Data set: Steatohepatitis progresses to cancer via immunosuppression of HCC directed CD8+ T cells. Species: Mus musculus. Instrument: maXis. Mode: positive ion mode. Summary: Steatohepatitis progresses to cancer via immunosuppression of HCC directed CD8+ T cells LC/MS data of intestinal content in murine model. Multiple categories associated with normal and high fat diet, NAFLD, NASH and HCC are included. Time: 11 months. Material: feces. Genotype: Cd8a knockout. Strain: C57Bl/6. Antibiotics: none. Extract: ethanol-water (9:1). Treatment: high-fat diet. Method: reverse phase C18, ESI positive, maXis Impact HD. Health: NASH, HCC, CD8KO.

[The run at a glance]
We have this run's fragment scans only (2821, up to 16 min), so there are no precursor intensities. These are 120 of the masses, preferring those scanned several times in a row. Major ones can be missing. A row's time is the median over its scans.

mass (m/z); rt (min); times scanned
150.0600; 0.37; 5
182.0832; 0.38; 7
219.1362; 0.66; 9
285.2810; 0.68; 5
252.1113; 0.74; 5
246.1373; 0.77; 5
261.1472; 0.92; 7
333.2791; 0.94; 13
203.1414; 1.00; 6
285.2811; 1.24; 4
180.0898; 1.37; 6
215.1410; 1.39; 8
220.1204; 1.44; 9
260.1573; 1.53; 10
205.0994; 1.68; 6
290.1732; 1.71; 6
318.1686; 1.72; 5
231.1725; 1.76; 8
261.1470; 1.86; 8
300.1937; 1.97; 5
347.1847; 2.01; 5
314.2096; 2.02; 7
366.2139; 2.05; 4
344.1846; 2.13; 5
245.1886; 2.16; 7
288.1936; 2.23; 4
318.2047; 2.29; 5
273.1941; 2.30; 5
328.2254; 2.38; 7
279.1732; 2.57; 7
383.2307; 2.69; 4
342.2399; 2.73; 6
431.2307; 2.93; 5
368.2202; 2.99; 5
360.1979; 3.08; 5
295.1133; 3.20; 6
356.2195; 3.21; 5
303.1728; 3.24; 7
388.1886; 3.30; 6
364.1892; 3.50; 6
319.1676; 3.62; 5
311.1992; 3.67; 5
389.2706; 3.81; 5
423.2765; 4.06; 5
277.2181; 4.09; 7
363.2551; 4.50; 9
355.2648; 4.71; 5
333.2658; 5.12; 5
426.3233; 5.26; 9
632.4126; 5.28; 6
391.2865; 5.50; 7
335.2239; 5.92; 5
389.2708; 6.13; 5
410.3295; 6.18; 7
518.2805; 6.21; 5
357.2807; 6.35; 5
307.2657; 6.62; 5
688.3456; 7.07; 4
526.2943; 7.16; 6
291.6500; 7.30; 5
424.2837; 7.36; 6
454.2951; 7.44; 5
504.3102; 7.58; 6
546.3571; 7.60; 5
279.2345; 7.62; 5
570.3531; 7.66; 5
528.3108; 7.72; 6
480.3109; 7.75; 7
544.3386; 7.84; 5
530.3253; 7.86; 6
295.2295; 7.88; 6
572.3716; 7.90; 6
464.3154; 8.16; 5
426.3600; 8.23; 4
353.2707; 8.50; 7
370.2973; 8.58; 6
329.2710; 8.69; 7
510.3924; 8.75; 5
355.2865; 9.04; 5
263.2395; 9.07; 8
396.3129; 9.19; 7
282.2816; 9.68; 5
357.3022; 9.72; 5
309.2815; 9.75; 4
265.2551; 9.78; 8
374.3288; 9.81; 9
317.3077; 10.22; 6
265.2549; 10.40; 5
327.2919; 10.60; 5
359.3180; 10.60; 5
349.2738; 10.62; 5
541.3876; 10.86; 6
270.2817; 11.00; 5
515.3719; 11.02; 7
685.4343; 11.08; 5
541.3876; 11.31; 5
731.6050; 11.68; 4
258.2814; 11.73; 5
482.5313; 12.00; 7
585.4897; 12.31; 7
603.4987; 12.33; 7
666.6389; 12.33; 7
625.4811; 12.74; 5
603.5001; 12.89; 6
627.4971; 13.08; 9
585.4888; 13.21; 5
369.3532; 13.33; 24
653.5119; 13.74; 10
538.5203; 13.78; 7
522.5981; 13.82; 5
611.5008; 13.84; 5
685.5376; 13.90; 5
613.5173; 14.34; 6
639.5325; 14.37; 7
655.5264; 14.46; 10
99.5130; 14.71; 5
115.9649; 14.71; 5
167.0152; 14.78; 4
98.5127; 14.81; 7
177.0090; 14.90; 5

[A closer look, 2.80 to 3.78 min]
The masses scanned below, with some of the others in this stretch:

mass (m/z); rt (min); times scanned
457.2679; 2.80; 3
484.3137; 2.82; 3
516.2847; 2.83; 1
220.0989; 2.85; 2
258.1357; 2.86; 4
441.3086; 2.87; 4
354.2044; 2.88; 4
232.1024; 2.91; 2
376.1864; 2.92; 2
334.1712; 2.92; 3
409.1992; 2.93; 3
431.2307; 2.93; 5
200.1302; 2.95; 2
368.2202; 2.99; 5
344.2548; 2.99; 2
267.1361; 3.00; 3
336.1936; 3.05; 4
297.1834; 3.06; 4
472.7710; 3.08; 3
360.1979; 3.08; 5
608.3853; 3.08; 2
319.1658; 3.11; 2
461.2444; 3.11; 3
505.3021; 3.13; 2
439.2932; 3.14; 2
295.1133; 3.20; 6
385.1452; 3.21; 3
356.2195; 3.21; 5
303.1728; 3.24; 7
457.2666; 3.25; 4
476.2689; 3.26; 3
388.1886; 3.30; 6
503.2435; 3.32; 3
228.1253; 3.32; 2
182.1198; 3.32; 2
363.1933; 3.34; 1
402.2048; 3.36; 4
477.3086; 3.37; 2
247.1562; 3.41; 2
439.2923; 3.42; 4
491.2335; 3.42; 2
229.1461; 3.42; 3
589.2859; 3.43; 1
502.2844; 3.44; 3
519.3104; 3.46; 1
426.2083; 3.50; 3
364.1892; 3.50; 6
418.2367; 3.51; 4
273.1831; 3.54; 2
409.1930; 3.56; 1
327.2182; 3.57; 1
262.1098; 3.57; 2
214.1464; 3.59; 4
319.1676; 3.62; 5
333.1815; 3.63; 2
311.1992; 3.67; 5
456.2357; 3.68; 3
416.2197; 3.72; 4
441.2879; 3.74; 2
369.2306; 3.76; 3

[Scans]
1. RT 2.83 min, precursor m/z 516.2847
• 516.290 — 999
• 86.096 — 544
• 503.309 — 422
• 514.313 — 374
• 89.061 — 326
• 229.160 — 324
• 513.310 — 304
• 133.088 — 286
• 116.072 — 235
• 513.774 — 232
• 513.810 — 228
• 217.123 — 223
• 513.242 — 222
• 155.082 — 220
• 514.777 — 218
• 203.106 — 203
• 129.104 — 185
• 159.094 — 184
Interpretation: Best ion formula, uncertain: C26H38N5O6+. Another ion of the same compound would help confirm this. (p = 0.72).
Peak formulas, by exact mass:
  86.096: C5H12N+
  116.072: C5H10NO2+
  129.104: C6H13N2O+
  155.082: C7H11N2O2+
  159.094: C10H11N2+
  217.123: C14H17O2+
  229.160: C16H21O+
  516.290: precursor

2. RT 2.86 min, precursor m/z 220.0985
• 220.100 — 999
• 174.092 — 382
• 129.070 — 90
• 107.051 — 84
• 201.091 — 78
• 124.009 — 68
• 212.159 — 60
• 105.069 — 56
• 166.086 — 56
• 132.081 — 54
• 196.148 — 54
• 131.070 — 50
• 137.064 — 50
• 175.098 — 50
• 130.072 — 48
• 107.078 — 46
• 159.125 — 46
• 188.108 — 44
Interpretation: The ion is C12H14NO3+.

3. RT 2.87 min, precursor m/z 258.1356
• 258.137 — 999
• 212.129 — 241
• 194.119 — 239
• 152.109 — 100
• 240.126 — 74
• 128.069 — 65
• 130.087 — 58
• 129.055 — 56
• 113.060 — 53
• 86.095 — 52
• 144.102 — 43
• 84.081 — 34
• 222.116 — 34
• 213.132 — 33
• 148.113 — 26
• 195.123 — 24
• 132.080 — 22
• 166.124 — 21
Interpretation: Likely formula C12H19NO5 ([M+H]+, ion C12H20NO5+). (p = 0.71).
Peak formulas, by exact mass:
  84.081: C5H10N+
  86.095: C5H12N+
  113.060: C6H9O2+
  129.055: C6H9O3+
  130.087: C6H12NO2+
  132.080: C9H10N+
  144.102: C7H14NO2+
  148.113: C10H14N+
  152.109: C9H14NO+
  166.124: C10H16NO+
  194.119: C11H16NO2+
  212.129: C11H18NO3+
  222.116: C12H16NO3+
  240.126: C12H18NO4+
  258.137: precursor

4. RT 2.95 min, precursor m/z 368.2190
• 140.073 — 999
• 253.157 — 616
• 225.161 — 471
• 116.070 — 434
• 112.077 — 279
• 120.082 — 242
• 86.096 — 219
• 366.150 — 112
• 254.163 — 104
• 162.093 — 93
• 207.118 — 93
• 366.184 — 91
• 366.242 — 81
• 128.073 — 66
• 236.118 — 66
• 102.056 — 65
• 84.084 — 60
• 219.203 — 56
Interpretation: Likely formula C18H29N3O5 ([M+H]+, ion C18H30N3O5+). (p = 0.94). Likely class: Polypeptides.
Peak formulas, by exact mass:
  86.096: C5H12N+
  102.056: C4H8NO2+
  112.077: C6H10NO+
  116.070: C5H10NO2+
  120.082: C8H10N+
  128.073: C6H10NO2+
  140.073: C7H10NO2+
  162.093: C10H12NO+
  207.118: C16H15+
  225.161: C12H21N2O2+
  236.118: C15H14N3+
  253.157: C13H21N2O3+
Chance of each structure for C18H29N3O5 [M+H]+:
  CCC(C)C(NC(=O)C1CCCN1C(C)=O)C(=O)N1CCCC1C(=O)O (in silico): 9%
  CC(=O)N1CCCC1C(=O)NC(CC(C)C)C(=O)N1CCCC1C(=O)O (in silico): 8%
  not listed: 83%

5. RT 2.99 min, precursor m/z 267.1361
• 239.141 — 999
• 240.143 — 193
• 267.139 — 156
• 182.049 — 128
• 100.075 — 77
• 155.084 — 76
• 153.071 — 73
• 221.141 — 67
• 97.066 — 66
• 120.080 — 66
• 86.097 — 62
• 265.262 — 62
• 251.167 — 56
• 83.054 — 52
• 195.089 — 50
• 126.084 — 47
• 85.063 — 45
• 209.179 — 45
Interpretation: Tentative formulas, best first: C13H19N2O4+ 0.16. Precursor loses CO to 239.141. Low-mass fragments fit 86.097 C5H12N+.

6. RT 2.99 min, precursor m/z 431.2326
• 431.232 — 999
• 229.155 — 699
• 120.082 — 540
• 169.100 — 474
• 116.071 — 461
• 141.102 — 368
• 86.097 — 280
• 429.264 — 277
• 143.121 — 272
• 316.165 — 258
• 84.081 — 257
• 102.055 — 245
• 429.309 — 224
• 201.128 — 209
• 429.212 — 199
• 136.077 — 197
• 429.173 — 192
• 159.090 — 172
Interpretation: Likely formula C22H30N4O5 ([M+H]+, ion C22H31N4O5+). A better scan would help confirm this. (p = 0.84).
Peak formulas, by exact mass:
  84.081: C5H10N+
  86.097: C5H12N+
  102.055: C4H8NO2+
  116.071: C5H10NO2+
  120.082: C8H10N+
  136.077: C8H10NO+
  141.102: C7H13N2O+
  169.100: C13H13+
  201.128: C14H17O+
  229.155: C11H21N2O3+
  316.165: C17H22N3O3+
  431.232: precursor
Chance of each structure for C22H30N4O5 [M+H]+:
  CC(N)C(=O)N1CCCC1C(=O)NC(Cc1ccccc1)C(=O)N1CCCC1C(=O)O (in silico): 7%
  CC(NC(=O)C1CCCN1)C(=O)NC(Cc1ccccc1)C(=O)N1CCCC1C(=O)O (in silico): 3%
  not listed: 90%

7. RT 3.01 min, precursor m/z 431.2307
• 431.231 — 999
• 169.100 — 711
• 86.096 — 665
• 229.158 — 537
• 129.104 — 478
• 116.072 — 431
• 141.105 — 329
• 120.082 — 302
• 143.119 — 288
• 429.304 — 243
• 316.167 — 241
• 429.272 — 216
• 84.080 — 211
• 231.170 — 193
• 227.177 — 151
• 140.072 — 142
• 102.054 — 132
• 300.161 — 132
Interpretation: Likely formula C22H30N4O5 ([M+H]+, ion C22H31N4O5+). (p = 0.83). Likely class: Polypeptides. A better scan would help confirm this.
Peak formulas, by exact mass:
  84.080: C5H10N+
  86.096: C5H12N+
  102.054: C4H8NO2+
  116.072: C5H10NO2+
  120.082: C8H10N+
  129.104: C6H13N2O+
  140.072: C7H10NO2+
  143.119: C7H15N2O+
  169.100: C8H13N2O2+
  227.177: C12H23N2O2+
  231.170: C11H23N2O3+
  300.161: C18H22NO3+
  316.167: C17H22N3O3+
  431.231: precursor
Chance of each structure for C22H30N4O5 [M+H]+:
  CC(N)C(=O)N1CCCC1C(=O)NC(Cc1ccccc1)C(=O)N1CCCC1C(=O)O (in silico): 7%
  CC(NC(=O)C1CCCN1)C(=O)NC(Cc1ccccc1)C(=O)N1CCCC1C(=O)O (in silico): 3%
  not listed: 90%

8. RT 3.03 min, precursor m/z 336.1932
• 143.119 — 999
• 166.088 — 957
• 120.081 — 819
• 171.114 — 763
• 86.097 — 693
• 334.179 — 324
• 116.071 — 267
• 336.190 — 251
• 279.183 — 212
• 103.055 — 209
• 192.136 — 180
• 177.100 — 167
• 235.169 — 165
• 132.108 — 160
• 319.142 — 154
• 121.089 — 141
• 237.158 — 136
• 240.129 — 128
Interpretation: Best ion formula, uncertain: C17H26N3O4+. (p = 0.58).
Peak formulas, by exact mass:
  86.097: C5H12N+
  103.055: C8H7+
  116.071: C5H10NO2+
  120.081: C8H10N+
  143.119: C7H15N2O+
  166.088: C9H12NO2+
  171.114: C8H15N2O2+
  192.136: C7H18N3O3+
  336.190: precursor
Chance of each structure for C17H25N3O4 [M+H]+:
  Gly-Leu-Phe, CC(C)CC(NC(=O)CN)C(=O)NC(Cc1ccccc1)C(=O)O: 31%
  Ala-Val-Phe, CC(N)C(=O)NC(C(=O)NC(Cc1ccccc1)C(=O)O)C(C)C: 7%
  Leu-Gly-Phe, CC(C)CC(N)C(=O)NCC(=O)NC(Cc1ccccc1)C(=O)O: 7%
  not listed: 55%

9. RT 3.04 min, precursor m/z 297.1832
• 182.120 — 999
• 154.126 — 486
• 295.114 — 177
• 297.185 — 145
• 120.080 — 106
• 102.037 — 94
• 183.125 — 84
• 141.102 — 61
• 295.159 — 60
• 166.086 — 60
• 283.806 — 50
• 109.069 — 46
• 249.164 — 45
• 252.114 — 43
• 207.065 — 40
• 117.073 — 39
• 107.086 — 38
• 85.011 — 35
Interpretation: Likely formula C15H24N2O4 ([M+H]+, ion C15H25N2O4+). (p = 0.95).
Peak formulas, by exact mass:
  120.080: C8H10N+
  141.102: C7H13N2O+
  166.086: C9H12NO2+
  182.120: C10H16NO2+
  249.164: C14H21N2O2+
  297.185: precursor

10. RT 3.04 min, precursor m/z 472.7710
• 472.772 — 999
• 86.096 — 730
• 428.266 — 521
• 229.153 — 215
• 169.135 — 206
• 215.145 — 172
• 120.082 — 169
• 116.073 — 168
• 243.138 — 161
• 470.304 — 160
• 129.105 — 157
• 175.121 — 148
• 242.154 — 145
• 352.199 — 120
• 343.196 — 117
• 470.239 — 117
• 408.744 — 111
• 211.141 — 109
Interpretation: Low-mass fragments fit 116.073 C5H10NO2+, 86.096 C5H12N+.

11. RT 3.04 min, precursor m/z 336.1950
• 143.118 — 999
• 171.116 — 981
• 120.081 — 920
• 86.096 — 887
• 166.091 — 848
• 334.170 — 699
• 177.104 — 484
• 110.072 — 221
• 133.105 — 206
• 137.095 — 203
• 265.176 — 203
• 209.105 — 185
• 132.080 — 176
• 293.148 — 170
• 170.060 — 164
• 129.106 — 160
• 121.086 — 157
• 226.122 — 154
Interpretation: Best ion formula, uncertain: C17H26N3O4+. (p = 0.58).
Peak formulas, by exact mass:
  86.096: C5H12N+
  110.072: C5H8N3+
  120.081: C8H10N+
  132.080: C9H10N+
  143.118: C7H15N2O+
  170.060: C11H8NO+
  171.116: C8H15N2O2+
  177.104: C10H13N2O+
  293.148: C15H21N2O4+
Chance of each structure for C17H25N3O4 [M+H]+:
  Gly-Leu-Phe, CC(C)CC(NC(=O)CN)C(=O)NC(Cc1ccccc1)C(=O)O: 31%
  Leu-Gly-Phe, CC(C)CC(N)C(=O)NCC(=O)NC(Cc1ccccc1)C(=O)O: 7%
  Gly-Ile-Phe, CCC(C)C(NC(=O)CN)C(=O)NC(Cc1ccccc1)C(=O)O: 4%
  Ile-Gly-Phe, CCC(C)C(N)C(=O)NCC(=O)NC(Cc1ccccc1)C(=O)O: 3%
  not listed: 55%

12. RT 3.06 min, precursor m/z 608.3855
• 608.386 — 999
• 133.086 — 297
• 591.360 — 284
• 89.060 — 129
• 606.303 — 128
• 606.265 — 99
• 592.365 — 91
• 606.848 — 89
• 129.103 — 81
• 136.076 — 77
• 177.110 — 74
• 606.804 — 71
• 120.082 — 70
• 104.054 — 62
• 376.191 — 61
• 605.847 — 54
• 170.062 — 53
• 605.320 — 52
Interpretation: Best ion formula, uncertain: C26H58NO14+. (p = 0.75).
Peak formulas, by exact mass:
  89.060: C4H9O2+
  133.086: C6H13O3+
  170.062: C11H8NO+
  591.360: C26H55O14+
  608.386: precursor

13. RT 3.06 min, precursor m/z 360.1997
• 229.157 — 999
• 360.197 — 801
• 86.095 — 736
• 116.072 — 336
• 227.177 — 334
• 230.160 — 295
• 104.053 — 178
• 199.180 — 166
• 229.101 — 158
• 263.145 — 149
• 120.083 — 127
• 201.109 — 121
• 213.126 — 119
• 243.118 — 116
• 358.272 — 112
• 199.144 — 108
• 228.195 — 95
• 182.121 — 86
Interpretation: Likely formula C16H29N3O4S ([M+H]+, ion C16H30N3O4S+). (p = 0.76).
Peak formulas, by exact mass:
  86.095: C5H12N+
  104.053: C4H10NS+
  116.072: C5H10NO2+
  120.083: C8H10N+
  199.144: C10H19N2O2+
  199.180: C11H23N2O+
  227.177: C12H23N2O2+
  228.195: C13H26NO2+
  229.101: C10H17N2O2S+
  229.157: C11H21N2O3+
  243.118: C11H19N2O2S+
  263.145: C11H23N2O3S+
  360.197: precursor
Chance of each structure for C16H29N3O4S [M+H]+:
  Met-Pro-Ile, CCC(C)C(NC(=O)C1CCCN1C(=O)C(N)CCSC)C(=O)O: 15%
  Met-Pro-Leu, CSCCC(N)C(=O)N1CCCC1C(=O)NC(CC(C)C)C(=O)O: 5%
  not listed: 80%

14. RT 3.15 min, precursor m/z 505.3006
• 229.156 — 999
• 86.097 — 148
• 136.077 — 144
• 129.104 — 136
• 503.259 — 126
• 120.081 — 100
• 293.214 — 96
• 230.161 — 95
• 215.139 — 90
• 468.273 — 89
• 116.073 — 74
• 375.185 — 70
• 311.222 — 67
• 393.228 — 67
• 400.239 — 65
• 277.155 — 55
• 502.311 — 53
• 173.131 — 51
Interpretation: Likely formula C26H40N4O6 ([M+H]+, ion C26H41N4O6+). A better scan would help confirm this. (p = 0.83).
Peak formulas, by exact mass:
  86.097: C5H12N+
  116.073: C5H10NO2+
  120.081: C8H10N+
  129.104: C6H13N2O+
  136.077: C8H10NO+
  173.131: C8H17N2O2+
  215.139: C10H19N2O3+
  229.156: C11H21N2O3+
  293.214: C18H29O3+

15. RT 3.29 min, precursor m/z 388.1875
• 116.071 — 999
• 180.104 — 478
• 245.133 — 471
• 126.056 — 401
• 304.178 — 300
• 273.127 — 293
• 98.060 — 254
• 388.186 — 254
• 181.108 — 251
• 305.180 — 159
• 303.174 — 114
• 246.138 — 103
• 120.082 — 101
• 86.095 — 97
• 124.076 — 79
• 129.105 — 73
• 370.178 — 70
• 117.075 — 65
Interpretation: Likely formula C20H25N3O5 ([M+H]+, ion C20H26N3O5+). (p = 0.96).
Peak formulas, by exact mass:
  98.060: C5H8NO+
  116.071: C5H10NO2+
  120.082: C8H10N+
  124.076: C7H10NO+
  126.056: C6H8NO2+
  180.104: C10H14NO2+
  181.108: C7H17O5+
  245.133: C19H17+
  273.127: C15H17N2O3+
  303.174: C17H23N2O3+
  370.178: C20H24N3O4+
  388.186: precursor
Chance of each structure for C20H25N3O5 [M+H]+:
  O=CN1CCCC1C(=O)NC(Cc1ccccc1)C(=O)N1CCCC1C(=O)O (in silico): 20%
  not listed: 80%

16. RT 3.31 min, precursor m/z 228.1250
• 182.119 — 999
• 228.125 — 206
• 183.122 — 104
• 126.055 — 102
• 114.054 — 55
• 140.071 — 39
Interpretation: The ion is C11H18NO4+. (p = 1.00).
Peak formulas, by exact mass:
  114.054: C5H8NO2+
  126.055: C6H8NO2+
  182.119: C10H16NO2+
  228.125: precursor

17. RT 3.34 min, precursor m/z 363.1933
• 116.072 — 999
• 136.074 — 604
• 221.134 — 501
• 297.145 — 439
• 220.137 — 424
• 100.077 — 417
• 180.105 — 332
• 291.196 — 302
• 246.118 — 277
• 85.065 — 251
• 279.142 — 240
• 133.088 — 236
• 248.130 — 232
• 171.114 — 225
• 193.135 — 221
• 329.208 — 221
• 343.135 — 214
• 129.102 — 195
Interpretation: Likely formula C19H26N2O5 ([M+H]+, ion C19H27N2O5+). A better scan would help confirm this. (p = 0.75).
Peak formulas, by exact mass:
  85.065: C5H9O+
  100.077: C5H10NO+
  116.072: C5H10NO2+
  129.102: C6H13N2O+
  171.114: C8H15N2O2+
  180.105: C10H14NO2+
  193.135: C11H17N2O+
  220.137: C13H18NO2+
  221.134: C17H17+
  248.130: C14H18NO3+
  297.145: C14H21N2O5+
Chance of each structure for C19H26N2O5 [M+H]+:
  CC(C)(C)OC(=O)NC(Cc1ccccc1)C(=O)N1CCCC1C(=O)O: 22%
  CC(C)CC(=O)NC(Cc1ccc(O)cc1)C(=O)N1CCCC1C(=O)O (in silico): 3%
  not listed: 75%

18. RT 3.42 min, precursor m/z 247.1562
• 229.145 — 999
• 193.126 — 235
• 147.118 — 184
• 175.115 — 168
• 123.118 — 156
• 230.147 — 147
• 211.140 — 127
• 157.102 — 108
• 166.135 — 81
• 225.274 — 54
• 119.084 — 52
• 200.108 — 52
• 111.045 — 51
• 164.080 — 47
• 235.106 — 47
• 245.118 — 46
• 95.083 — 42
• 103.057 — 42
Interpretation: Likely formula C12H22O5 ([M+H]+, ion C12H23O5+). (p = 0.94).
Peak formulas, by exact mass:
  103.057: C8H7+
  111.045: C6H7O2+
  123.118: C9H15+
  147.118: C11H15+
  157.102: C12H13+
  175.115: C12H15O+
  229.145: C12H21O4+

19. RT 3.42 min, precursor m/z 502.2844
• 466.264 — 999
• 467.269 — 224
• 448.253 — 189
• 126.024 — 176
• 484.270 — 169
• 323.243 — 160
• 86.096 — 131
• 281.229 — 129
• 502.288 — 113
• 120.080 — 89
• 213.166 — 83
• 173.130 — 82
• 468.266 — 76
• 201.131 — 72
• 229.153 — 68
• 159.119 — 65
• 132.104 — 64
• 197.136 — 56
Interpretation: Likely formula C25H43NO7S ([M+H]+, ion C25H44NO7S+). (p = 0.94).
Peak formulas, by exact mass:
  86.096: C5H12N+
  120.080: C8H10N+
  126.024: C2H8NO3S+
  132.104: C6H14NO2+
  197.136: C12H21S+
  213.166: C16H21+
  281.229: C18H33S+
  448.253: C25H38NO4S+
  466.264: C25H40NO5S+
  484.270: C25H42NO6S+
  502.288: precursor
Chance of each structure for C25H43NO7S [M+H]+:
  CC(CC(=O)NCCS(=O)(=O)O)C1CCC2C3C(O)C(O)C4CC(O)CCC4(C)C3CCC12C (in silico): 14%
  CC(CC(=O)NCCS(=O)(=O)O)C1CCC2C3C(O)CC4CC(O)CCC4(C)C3CC(O)C12C: 6%
  not listed: 80%

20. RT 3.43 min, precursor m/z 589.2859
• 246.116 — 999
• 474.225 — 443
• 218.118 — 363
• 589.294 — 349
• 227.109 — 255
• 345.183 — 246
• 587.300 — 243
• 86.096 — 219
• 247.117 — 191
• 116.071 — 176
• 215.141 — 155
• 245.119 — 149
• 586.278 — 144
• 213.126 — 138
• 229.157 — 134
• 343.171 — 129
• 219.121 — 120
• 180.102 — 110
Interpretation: Likely formula C29H40N4O9 ([M+H]+, ion C29H41N4O9+). A better scan would help confirm this. (p = 0.79).
Peak formulas, by exact mass:
  86.096: C5H12N+
  116.071: C5H10NO2+
  180.102: C10H14NO2+
  215.141: C10H19N2O3+
  218.118: C13H16NO2+
  227.109: C15H15O2+
  229.157: C11H21N2O3+
  245.119: C15H17O3+
  246.116: C14H16NO3+
  343.171: C12H27N2O9+
  474.225: C24H32N3O7+
  589.294: precursor

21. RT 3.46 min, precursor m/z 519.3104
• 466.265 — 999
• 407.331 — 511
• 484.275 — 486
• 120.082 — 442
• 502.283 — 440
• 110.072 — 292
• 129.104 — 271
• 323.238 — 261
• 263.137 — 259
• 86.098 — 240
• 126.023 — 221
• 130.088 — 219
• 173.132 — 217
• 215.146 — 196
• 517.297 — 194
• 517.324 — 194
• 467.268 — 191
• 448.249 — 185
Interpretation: Elutes with scan 19, and the two masses fit one molecule, C25H43NO7S, as [M+H]+ there and [M+NH4]+ here. The ion is then C25H47N2O7S+.
Peak formulas, by exact mass:
  86.098: C5H12N+
  120.082: C8H10N+
  126.023: C2H8NO3S+
  129.104: C6H13N2O+
  130.088: C6H12NO2+
  173.132: C13H17+
  448.249: C25H38NO4S+
  466.265: C25H40NO5S+
  484.275: C25H42NO6S+
  502.283: C25H44NO7S+

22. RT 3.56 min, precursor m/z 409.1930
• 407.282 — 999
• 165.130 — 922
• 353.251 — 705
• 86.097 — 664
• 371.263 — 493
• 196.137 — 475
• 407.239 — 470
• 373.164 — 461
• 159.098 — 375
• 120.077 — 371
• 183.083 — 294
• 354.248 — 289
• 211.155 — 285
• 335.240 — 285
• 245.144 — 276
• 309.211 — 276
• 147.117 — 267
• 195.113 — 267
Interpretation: Low-mass fragments fit 86.097 C5H12N+.

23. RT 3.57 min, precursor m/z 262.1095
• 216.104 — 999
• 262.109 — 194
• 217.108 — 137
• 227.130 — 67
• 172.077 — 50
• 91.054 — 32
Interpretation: Likely formula C14H15NO4 ([M+H]+, ion C14H16NO4+). (p = 0.94).
Peak formulas, by exact mass:
  172.077: C11H10NO+
  216.104: C13H14NO2+
  262.109: precursor

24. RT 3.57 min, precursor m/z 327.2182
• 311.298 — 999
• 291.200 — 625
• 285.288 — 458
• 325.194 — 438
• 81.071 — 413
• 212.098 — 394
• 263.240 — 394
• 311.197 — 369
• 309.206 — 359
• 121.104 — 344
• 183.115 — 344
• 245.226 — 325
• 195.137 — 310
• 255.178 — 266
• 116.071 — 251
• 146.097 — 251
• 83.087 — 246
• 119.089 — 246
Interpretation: Precursor loses H2O to 309.206. Low-mass fragments fit 116.071 C5H10NO2+, 83.087 C6H11+, 81.071 C6H9+.

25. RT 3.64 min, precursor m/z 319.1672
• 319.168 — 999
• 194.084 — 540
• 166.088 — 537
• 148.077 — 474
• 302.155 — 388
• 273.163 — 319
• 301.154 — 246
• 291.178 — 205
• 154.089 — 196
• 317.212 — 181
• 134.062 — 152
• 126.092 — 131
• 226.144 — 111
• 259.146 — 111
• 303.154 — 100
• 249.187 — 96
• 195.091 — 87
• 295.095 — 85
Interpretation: Likely formula C17H22N2O4 ([M+H]+, ion C17H23N2O4+). A better scan would help confirm this. (p = 0.79).
Peak formulas, by exact mass:
  126.092: C7H12NO+
  134.062: C8H8NO+
  148.077: C9H10NO+
  154.089: C8H12NO2+
  166.088: C9H12NO2+
  194.084: C10H12NO3+
  226.144: C12H20NO3+
  259.146: C15H19N2O2+
  273.163: C16H21N2O2+
  301.154: C17H21N2O3+
  319.168: precursor
Chance of each structure for C17H22N2O4 [M+H]+:
  CCc1c(Cc2[nH]c(C(=O)O)c(C)c2CC)[nH]c(C(=O)O)c1C: 11%
  not listed: 89%

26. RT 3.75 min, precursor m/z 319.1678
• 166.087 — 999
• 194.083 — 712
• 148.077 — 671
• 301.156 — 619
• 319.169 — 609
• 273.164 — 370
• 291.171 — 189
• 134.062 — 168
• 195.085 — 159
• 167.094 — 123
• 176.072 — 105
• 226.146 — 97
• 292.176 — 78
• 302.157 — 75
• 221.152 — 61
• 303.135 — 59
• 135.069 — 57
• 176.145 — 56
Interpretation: Likely formula C17H22N2O4 ([M+H]+, ion C17H23N2O4+). (p = 0.93).
Peak formulas, by exact mass:
  134.062: C8H8NO+
  148.077: C9H10NO+
  166.087: C9H12NO2+
  176.072: C10H10NO2+
  176.145: C12H18N+
  194.083: C10H12NO3+
  226.146: C12H20NO3+
  273.164: C16H21N2O2+
  291.171: C16H23N2O3+
  301.156: C17H21N2O3+
  303.135: C16H19N2O4+
  319.169: precursor

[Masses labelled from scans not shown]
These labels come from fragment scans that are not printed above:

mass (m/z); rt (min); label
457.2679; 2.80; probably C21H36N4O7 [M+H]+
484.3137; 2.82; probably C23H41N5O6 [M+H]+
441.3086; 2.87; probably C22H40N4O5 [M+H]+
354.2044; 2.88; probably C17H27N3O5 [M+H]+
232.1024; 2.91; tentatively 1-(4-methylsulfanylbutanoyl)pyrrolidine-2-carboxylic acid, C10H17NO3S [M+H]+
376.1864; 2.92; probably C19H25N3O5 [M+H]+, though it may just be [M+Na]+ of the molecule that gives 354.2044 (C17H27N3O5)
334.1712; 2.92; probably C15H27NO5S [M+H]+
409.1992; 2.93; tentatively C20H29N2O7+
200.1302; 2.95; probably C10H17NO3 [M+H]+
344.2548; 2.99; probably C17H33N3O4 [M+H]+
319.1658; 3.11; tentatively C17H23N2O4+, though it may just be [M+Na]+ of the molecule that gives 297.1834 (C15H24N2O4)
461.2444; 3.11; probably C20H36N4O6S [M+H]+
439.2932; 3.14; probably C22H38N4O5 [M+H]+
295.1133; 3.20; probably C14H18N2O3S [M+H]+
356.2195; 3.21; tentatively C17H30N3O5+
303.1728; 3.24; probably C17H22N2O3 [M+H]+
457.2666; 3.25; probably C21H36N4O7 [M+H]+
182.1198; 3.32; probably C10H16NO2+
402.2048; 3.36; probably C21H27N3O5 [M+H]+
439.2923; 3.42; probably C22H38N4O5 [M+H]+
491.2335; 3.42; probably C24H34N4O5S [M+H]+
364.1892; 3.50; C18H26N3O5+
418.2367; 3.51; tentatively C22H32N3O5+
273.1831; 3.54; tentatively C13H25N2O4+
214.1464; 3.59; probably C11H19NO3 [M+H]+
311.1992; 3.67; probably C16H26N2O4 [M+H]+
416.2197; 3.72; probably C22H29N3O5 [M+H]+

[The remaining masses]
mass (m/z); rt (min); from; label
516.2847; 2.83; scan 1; tentatively C26H38N5O6+
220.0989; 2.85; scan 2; probably C12H14NO3+
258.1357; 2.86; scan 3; probably C12H19NO5 [M+H]+
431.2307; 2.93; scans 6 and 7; probably C22H30N4O5 [M+H]+
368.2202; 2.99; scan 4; probably C18H29N3O5 [M+H]+
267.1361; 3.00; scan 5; not assigned
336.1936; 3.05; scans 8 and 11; tentatively C17H26N3O4+
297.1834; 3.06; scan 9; probably C15H24N2O4 [M+H]+
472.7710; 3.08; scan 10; not assigned
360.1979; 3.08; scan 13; probably C16H29N3O4S [M+H]+
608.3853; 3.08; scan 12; tentatively C26H58NO14+
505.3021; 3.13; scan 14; probably C26H40N4O6 [M+H]+
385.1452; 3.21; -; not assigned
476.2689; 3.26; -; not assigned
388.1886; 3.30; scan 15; probably C20H25N3O5 [M+H]+
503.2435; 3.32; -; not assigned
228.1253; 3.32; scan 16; C11H18NO4+
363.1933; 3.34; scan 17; probably C19H26N2O5 [M+H]+
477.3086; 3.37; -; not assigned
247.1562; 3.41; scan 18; probably C12H22O5 [M+H]+
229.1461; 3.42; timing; probably [M+H-H2O]+ of the molecule that gives 247.1562 (C12H22O5)
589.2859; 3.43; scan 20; probably C29H40N4O9 [M+H]+
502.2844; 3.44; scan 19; probably C25H43NO7S [M+H]+
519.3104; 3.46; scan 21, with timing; probably [M+NH4]+ of the molecule that gives 502.2844 (C25H43NO7S)
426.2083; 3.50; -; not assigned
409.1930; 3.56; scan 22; not assigned
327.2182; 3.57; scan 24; not assigned
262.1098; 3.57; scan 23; probably C14H15NO4 [M+H]+
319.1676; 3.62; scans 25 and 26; probably C17H22N2O4 [M+H]+
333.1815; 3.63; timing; probably [M+Na]+ of the molecule that gives 311.1992 (C16H26N2O4)
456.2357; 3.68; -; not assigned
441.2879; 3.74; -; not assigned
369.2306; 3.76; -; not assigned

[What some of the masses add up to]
- At 3.41 min, 2 masses probably come from one molecule, C12H22O5: 247.1562 [M+H]+ and 229.1461 [M+H-H2O]+.
- At 3.44 min, 2 masses probably come from one molecule, C25H43NO7S: 502.2844 [M+H]+ and 519.3104 [M+NH4]+.
- At 3.67 min, 2 masses probably come from one molecule, C16H26N2O4: 311.1992 [M+H]+ and 333.1815 [M+Na]+.